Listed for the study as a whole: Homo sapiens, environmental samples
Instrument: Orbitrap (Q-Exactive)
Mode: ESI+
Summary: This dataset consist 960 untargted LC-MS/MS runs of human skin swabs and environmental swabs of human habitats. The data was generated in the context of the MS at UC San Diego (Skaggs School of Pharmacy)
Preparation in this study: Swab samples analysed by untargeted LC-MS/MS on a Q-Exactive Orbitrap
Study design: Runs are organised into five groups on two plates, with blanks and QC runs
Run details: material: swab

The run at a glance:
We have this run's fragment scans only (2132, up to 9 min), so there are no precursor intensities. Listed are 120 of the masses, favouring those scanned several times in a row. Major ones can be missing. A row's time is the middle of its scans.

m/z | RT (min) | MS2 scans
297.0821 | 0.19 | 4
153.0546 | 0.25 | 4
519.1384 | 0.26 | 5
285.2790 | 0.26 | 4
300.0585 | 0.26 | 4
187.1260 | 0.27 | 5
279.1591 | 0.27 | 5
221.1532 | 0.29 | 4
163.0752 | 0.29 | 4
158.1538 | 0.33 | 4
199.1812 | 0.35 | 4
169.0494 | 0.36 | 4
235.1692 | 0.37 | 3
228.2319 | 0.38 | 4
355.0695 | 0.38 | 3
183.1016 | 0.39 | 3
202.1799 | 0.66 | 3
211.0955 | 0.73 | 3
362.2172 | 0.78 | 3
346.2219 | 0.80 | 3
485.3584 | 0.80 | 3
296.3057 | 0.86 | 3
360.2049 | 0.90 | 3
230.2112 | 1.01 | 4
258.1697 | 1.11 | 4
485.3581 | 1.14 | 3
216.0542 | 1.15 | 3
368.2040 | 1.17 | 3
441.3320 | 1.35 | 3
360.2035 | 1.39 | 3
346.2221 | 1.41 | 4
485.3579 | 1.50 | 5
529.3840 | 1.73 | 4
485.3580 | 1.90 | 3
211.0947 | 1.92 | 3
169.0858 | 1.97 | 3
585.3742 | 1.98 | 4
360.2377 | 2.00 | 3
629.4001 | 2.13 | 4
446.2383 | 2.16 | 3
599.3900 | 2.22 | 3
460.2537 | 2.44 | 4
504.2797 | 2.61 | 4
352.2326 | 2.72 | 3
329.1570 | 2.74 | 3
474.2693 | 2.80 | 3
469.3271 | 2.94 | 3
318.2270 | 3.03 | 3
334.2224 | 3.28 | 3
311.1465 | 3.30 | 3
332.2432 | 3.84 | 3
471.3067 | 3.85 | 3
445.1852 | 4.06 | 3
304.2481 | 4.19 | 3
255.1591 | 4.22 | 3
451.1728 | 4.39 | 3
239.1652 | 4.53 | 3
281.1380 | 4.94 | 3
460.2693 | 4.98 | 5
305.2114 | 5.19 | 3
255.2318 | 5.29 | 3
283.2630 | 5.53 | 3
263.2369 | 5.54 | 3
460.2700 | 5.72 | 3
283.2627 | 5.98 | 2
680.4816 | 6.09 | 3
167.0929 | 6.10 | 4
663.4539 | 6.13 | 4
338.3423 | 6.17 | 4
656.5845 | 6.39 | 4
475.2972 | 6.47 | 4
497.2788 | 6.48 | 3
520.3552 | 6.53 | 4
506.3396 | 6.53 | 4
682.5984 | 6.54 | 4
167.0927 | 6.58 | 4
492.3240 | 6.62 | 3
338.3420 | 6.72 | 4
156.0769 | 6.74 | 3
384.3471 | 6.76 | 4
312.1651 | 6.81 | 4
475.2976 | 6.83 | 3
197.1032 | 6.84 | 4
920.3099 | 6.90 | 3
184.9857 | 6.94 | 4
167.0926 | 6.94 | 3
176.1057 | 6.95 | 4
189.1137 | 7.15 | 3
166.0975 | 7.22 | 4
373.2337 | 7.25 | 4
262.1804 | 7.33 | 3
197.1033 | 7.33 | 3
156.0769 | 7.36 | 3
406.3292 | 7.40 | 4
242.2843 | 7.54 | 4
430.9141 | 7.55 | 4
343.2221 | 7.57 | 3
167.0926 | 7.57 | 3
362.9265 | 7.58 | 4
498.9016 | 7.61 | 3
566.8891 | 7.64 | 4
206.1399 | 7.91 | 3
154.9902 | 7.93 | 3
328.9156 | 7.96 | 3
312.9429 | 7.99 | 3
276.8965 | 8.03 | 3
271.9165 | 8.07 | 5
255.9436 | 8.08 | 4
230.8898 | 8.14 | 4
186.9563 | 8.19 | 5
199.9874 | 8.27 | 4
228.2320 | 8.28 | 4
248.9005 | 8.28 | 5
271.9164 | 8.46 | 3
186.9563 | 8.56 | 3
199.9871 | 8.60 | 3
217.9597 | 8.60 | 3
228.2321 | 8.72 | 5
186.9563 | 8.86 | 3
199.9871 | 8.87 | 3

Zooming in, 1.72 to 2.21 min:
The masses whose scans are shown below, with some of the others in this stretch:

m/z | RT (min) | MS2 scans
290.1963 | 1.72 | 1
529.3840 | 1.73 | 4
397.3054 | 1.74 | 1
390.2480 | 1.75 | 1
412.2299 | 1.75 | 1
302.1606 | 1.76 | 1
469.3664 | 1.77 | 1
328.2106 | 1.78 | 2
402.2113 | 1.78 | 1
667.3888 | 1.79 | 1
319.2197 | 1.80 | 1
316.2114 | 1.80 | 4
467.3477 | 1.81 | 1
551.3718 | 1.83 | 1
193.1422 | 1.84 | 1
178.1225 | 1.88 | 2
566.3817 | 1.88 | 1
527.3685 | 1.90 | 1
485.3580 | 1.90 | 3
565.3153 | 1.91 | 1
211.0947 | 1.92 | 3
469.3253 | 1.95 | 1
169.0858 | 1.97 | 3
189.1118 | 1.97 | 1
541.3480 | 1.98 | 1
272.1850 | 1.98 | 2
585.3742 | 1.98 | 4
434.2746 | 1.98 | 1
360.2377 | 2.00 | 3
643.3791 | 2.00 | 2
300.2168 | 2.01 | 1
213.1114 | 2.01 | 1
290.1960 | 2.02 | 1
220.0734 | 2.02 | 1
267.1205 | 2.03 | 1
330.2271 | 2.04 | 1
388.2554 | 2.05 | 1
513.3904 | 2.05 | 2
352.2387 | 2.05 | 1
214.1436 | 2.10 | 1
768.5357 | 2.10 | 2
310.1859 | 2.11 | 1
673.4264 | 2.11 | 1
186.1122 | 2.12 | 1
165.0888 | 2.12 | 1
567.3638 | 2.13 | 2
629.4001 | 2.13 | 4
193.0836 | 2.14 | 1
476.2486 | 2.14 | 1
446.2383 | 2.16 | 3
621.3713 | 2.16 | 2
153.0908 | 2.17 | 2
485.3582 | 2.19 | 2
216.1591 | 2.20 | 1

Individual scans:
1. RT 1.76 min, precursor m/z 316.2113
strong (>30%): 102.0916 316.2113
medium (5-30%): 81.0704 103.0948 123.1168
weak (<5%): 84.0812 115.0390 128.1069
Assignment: Ion C16H30NO5+, likely [M+H]+ of C16H29NO5; structure open. Confidence 0.92. Class: Fatty Acyls.
Peak assignments:
- 81.0704 = C6H9+
- 102.0916 = C5H12NO+
- 115.0390 = C5H7O3+
- 316.2113 = C16H30NO5+ (precursor)
Possible structures for C16H29NO5 [M+H]+ (probability):
- COC(=O)CCC(=O)OCCN1C(C)(C)CC(O)CC1(C)C (0.11)
- CC1(C)CC(OC(=O)CCCC(=O)O)CC(C)(C)N1CCO (in silico) (0.03)
- COC(=O)CCC(=O)OC1CC(C)(C)N(CCO)C(C)(C)C1 (in silico) (0.03)
- none of these (0.83)

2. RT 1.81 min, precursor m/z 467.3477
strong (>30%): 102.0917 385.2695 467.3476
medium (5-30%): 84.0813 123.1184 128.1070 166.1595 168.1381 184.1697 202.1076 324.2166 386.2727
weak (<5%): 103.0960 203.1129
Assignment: Composition C26H47N2O5+; not identified further. This ion alone may not settle the call. Confidence 0.96.
Peak assignments:
- 84.0813 = C5H10N+
- 102.0917 = C5H12NO+
- 128.1070 = C7H14NO+
- 166.1595 = C11H20N+
- 168.1381 = C10H18NO+
- 184.1697 = C11H22NO+
- 202.1076 = C9H16NO4+
- 324.2166 = C18H30NO4+
- 385.2695 = C20H37N2O5+ (C6H10 lost)
- 467.3476 = C26H47N2O5+ (precursor)

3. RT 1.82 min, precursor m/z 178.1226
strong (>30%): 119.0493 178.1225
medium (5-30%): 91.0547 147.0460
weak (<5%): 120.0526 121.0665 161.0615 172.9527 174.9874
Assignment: Composition C11H16NO+; not identified further. Confidence 1.00.
Peak assignments:
- 91.0547 = C7H7+ (C4H9NO lost)
- 119.0493 = C8H7O+ (C3H9N lost)
- 178.1225 = C11H16NO+ (precursor)

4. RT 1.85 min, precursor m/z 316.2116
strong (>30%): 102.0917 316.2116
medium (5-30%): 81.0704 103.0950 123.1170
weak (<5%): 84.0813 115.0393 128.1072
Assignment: Composition C16H30NO5+; not identified further. Confidence 0.96.
Peak assignments:
- 81.0704 = C6H9+
- 102.0917 = C5H12NO+
- 316.2116 = C16H30NO5+ (precursor)

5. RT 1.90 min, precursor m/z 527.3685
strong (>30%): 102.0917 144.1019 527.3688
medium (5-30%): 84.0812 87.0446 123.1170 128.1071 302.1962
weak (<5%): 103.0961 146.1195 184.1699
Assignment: Ion C28H51N2O7+, likely [M+H]+ of C28H50N2O7; structure open. Confidence 0.91.
Peak assignments:
- 84.0812 = C5H10N+
- 87.0446 = C4H7O2+
- 102.0917 = C5H12NO+
- 128.1071 = C7H14NO+
- 144.1019 = C7H14NO2+
- 184.1699 = C11H22NO+
- 302.1962 = C15H28NO5+
- 527.3688 = C28H51N2O7+ (precursor)
Possible structures for C28H50N2O7 [M+H]+ (probability):
- CC(=O)OCCN1C(C)(C)CC(OC(=O)CCC(=O)OC2CC(C)(C)N(CCO)C(C)(C)C2)CC1(C)C (in silico) (0.13)
- none of these (0.87)

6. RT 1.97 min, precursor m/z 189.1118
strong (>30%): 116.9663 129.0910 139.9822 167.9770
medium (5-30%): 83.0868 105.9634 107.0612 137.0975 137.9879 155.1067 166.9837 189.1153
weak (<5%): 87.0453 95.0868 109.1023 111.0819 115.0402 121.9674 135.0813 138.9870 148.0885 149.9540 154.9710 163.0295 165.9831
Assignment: Ion formula probably C9H17O4+. Some main peaks are unassigned, so the spectrum may be mixed.

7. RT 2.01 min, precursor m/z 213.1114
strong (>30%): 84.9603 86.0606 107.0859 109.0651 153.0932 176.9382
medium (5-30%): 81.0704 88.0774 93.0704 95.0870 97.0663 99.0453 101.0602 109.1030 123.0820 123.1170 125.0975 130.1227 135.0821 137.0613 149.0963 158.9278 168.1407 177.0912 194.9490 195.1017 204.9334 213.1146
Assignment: Ion formula probably C11H17O4+.

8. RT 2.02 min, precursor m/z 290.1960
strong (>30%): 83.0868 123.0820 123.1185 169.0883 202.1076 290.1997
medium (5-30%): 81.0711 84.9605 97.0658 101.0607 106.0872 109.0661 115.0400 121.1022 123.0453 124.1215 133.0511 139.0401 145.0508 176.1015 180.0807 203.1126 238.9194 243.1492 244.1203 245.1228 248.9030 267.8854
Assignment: Ion formula probably C14H28NO5+. This scan alone may not settle the call.

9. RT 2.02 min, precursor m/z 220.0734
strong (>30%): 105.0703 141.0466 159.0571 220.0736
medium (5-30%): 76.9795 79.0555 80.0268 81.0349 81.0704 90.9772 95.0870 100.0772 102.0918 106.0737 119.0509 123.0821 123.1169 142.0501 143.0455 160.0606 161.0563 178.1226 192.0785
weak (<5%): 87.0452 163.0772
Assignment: Mass differences fit CO to 192.0785. Low-mass fragments fit 143.0455 C5H7N2O3+, 105.0703 C8H9+, 102.0918 C5H12NO+, 81.0704 C6H9+. Candidate ion formulas, none certain: C8H15NO4P+, score 0.31.

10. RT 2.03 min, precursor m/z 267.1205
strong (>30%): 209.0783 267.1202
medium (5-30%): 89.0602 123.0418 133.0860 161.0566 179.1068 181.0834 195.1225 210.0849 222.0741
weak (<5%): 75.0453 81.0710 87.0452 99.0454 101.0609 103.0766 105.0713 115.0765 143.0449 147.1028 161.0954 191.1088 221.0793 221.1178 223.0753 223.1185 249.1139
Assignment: Ion formula probably C12H20NaO5+. Confidence 0.65.
Peak assignments:
- 81.0710 = C6H9+
- 87.0452 = C4H7O2+
- 89.0602 = C4H9O2+
- 101.0609 = C5H9O2+
- 115.0765 = C6H11O2+
- 123.0418 = C5H8NaO2+
- 133.0860 = C6H13O3+
- 147.1028 = C7H15O3+
- 179.1068 = C11H15O2+
- 181.0834 = C8H14NaO3+ (C4H6O2 lost)
- 195.1225 = C8H19O5+ (C4HNa lost)
- 209.0783 = C9H14NaO4+ (C3H6O lost)
- 221.0793 = C10H14NaO4+ (C2H6O lost)
- 267.1202 = C12H20NaO5+ (precursor)

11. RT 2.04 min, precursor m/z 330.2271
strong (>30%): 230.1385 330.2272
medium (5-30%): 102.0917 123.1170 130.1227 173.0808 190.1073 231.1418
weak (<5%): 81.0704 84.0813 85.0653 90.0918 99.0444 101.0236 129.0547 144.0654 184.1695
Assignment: Ion C17H32NO5+, likely [M+H]+ of C17H31NO5; structure open. Confidence 0.81.
Peak assignments:
- 81.0704 = C6H9+
- 84.0813 = C5H10N+
- 85.0653 = C5H9O+
- 99.0444 = C5H7O2+
- 101.0236 = C4H5O3+
- 102.0917 = C5H12NO+
- 129.0547 = C6H9O3+
- 130.1227 = C7H16NO+
- 173.0808 = C8H13O4+
- 190.1073 = C8H16NO4+
- 230.1385 = C11H20NO4+
- 330.2272 = C17H32NO5+ (precursor)
Possible structures for C17H31NO5 [M+H]+ (probability):
- CCOC(=O)CCC(=O)OCCN1C(C)(C)CC(O)CC1(C)C (in silico) (0.15)
- CCOC(=O)CCC(=O)OC(C)N1C(C)(C)CC(O)CC1(C)C (0.09)
- none of these (0.76)

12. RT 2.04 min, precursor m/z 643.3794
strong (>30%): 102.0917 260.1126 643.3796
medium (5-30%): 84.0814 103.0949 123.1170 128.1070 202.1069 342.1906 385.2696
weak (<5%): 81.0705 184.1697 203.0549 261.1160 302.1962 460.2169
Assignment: Low-mass fragments fit 102.0917 C5H12NO+, 84.0814 C5H10N+. Candidate ion formulas, none certain: C32H55N2O11+, score 0.14.

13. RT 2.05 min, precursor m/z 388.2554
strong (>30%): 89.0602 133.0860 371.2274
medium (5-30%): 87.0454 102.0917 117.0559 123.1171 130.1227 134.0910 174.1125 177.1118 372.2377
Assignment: Composition C16H38NO9+; not identified further. Confidence 0.99.
Peak assignments:
- 89.0602 = C4H9O2+
- 133.0860 = C6H13O3+
- 174.1125 = C8H16NO3+
- 177.1118 = C8H17O4+
- 371.2274 = C16H35O9+ (NH3 lost)

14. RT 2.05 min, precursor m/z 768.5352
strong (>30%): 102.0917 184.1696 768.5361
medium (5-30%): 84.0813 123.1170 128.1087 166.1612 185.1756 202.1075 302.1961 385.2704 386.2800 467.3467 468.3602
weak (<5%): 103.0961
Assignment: Low-mass fragments fit 102.0917 C5H12NO+, 84.0813 C5H10N+.

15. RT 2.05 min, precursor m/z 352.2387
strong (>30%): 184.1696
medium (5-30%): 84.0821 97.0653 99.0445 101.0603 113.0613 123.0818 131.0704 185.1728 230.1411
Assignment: Low-mass fragments fit 101.0603 C5H9O2+, 99.0445 C5H7O2+, 97.0653 C6H9O+. Candidate ion formulas, none certain: C22H30N3O+, score 0.42.

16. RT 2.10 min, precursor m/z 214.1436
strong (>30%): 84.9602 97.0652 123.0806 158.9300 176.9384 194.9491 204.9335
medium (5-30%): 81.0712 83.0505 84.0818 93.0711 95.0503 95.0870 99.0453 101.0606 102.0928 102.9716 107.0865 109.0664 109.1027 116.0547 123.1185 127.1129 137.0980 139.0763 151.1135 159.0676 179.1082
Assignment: Ion C11H20NO3+, likely [M+NH4]+ of C11H16O3; structure open. Some main peaks are unassigned, so the spectrum may be mixed.

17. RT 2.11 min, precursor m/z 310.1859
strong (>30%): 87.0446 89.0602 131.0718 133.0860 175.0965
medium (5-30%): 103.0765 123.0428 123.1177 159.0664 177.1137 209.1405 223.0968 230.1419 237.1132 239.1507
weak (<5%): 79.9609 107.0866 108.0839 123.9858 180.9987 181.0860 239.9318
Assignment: Ion formula probably C13H28NO7+. Confidence 0.71.
Peak assignments:
- 87.0446 = C4H7O2+
- 89.0602 = C4H9O2+
- 103.0765 = C5H11O2+
- 107.0866 = C8H11+
- 133.0860 = C6H13O3+
- 159.0664 = C7H11O4+
- 175.0965 = C8H15O4+
- 181.0860 = C10H13O3+

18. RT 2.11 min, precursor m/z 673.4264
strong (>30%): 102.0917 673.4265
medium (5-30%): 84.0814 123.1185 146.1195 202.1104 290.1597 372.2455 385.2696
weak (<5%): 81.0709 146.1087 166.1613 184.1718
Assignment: Low-mass fragments fit 102.0917 C5H12NO+, 84.0814 C5H10N+.

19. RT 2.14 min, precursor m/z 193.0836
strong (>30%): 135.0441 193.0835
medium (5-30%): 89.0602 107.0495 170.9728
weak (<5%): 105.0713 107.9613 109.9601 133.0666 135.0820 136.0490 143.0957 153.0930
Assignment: Composition C9H14NaO3+; not identified further. This ion alone may not settle the call.

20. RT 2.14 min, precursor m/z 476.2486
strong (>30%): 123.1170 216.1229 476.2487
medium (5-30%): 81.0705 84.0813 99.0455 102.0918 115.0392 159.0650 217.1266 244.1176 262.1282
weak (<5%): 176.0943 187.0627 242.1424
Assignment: Ion formula probably C22H38NO10+. This scan alone may not settle the call. Confidence 0.88.
Peak assignments:
- 81.0705 = C6H9+
- 115.0392 = C5H7O3+
- 159.0650 = C7H11O4+
- 216.1229 = C10H18NO4+
- 244.1176 = C11H18NO5+
- 262.1282 = C11H20NO6+
- 476.2487 = C22H38NO10+ (precursor)

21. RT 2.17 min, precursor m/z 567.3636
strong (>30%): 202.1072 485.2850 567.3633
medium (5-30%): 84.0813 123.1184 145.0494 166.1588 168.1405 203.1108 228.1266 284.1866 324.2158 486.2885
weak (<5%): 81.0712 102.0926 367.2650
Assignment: Ion C30H51N2O8+, likely [M+H]+ of C30H50N2O8; structure open. Confidence 0.89.
Peak assignments:
- 84.0813 = C5H10N+
- 145.0494 = C6H9O4+
- 166.1588 = C11H20N+
- 202.1072 = C9H16NO4+
- 284.1866 = C15H26NO4+
- 485.2850 = C24H41N2O8+ (C6H10 lost)
- 567.3633 = C30H51N2O8+ (precursor)

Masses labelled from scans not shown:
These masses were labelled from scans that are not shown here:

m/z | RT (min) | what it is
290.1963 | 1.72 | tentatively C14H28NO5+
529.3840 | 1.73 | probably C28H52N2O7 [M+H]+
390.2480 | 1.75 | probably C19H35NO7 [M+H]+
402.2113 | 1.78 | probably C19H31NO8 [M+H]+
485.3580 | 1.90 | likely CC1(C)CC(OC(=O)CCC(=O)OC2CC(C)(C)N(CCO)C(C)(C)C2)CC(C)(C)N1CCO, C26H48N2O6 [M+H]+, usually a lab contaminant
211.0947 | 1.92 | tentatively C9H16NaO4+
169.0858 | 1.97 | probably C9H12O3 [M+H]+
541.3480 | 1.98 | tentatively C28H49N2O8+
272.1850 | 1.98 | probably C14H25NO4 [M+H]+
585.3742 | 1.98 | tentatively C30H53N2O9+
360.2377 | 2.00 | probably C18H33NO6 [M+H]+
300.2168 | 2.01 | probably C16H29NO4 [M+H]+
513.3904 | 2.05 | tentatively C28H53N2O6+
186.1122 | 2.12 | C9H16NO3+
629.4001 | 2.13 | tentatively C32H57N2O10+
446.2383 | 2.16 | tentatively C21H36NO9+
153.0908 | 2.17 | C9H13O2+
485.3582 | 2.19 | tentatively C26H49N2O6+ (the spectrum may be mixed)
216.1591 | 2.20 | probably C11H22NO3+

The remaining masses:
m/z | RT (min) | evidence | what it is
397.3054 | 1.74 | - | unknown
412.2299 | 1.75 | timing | probably [M+Na]+ of the molecule that gives 390.2480 (C19H35NO7)
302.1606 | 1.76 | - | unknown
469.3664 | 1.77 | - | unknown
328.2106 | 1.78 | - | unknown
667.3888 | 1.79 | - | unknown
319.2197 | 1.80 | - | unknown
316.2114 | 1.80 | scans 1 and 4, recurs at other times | probably C16H29NO5 [M+H]+ (perhaps background, or a peak's tail)
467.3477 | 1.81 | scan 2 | probably C26H47N2O5+
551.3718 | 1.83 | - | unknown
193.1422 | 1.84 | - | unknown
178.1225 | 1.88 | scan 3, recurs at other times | C11H16NO+ (perhaps background, or a peak's tail)
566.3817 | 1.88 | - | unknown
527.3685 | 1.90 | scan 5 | probably C28H50N2O7 [M+H]+
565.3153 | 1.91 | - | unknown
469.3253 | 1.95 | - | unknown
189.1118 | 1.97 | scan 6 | tentatively C9H17O4+ (the spectrum may be mixed)
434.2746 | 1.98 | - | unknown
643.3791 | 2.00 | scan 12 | unknown
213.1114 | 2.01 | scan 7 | tentatively C11H17O4+
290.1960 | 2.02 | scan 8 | tentatively C14H28NO5+
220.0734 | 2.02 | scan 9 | unknown
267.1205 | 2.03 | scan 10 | tentatively C12H20NaO5+
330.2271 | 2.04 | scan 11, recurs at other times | probably C17H31NO5 [M+H]+ (perhaps background, or a peak's tail)
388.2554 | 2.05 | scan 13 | C16H38NO9+
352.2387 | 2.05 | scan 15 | unknown
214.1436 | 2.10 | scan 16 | probably C11H16O3 [M+NH4]+ (the spectrum may be mixed)
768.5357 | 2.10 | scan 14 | unknown
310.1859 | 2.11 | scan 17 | tentatively C13H28NO7+
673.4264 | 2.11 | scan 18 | unknown
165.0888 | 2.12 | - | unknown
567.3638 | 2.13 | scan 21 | probably C30H50N2O8 [M+H]+
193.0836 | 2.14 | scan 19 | probably C9H14NaO3+
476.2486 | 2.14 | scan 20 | tentatively C22H38NO10+
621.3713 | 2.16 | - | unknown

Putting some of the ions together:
- At 1.75 min, 2 masses probably come from one molecule, C19H35NO7: 390.2480 [M+H]+ and 412.2299 [M+Na]+.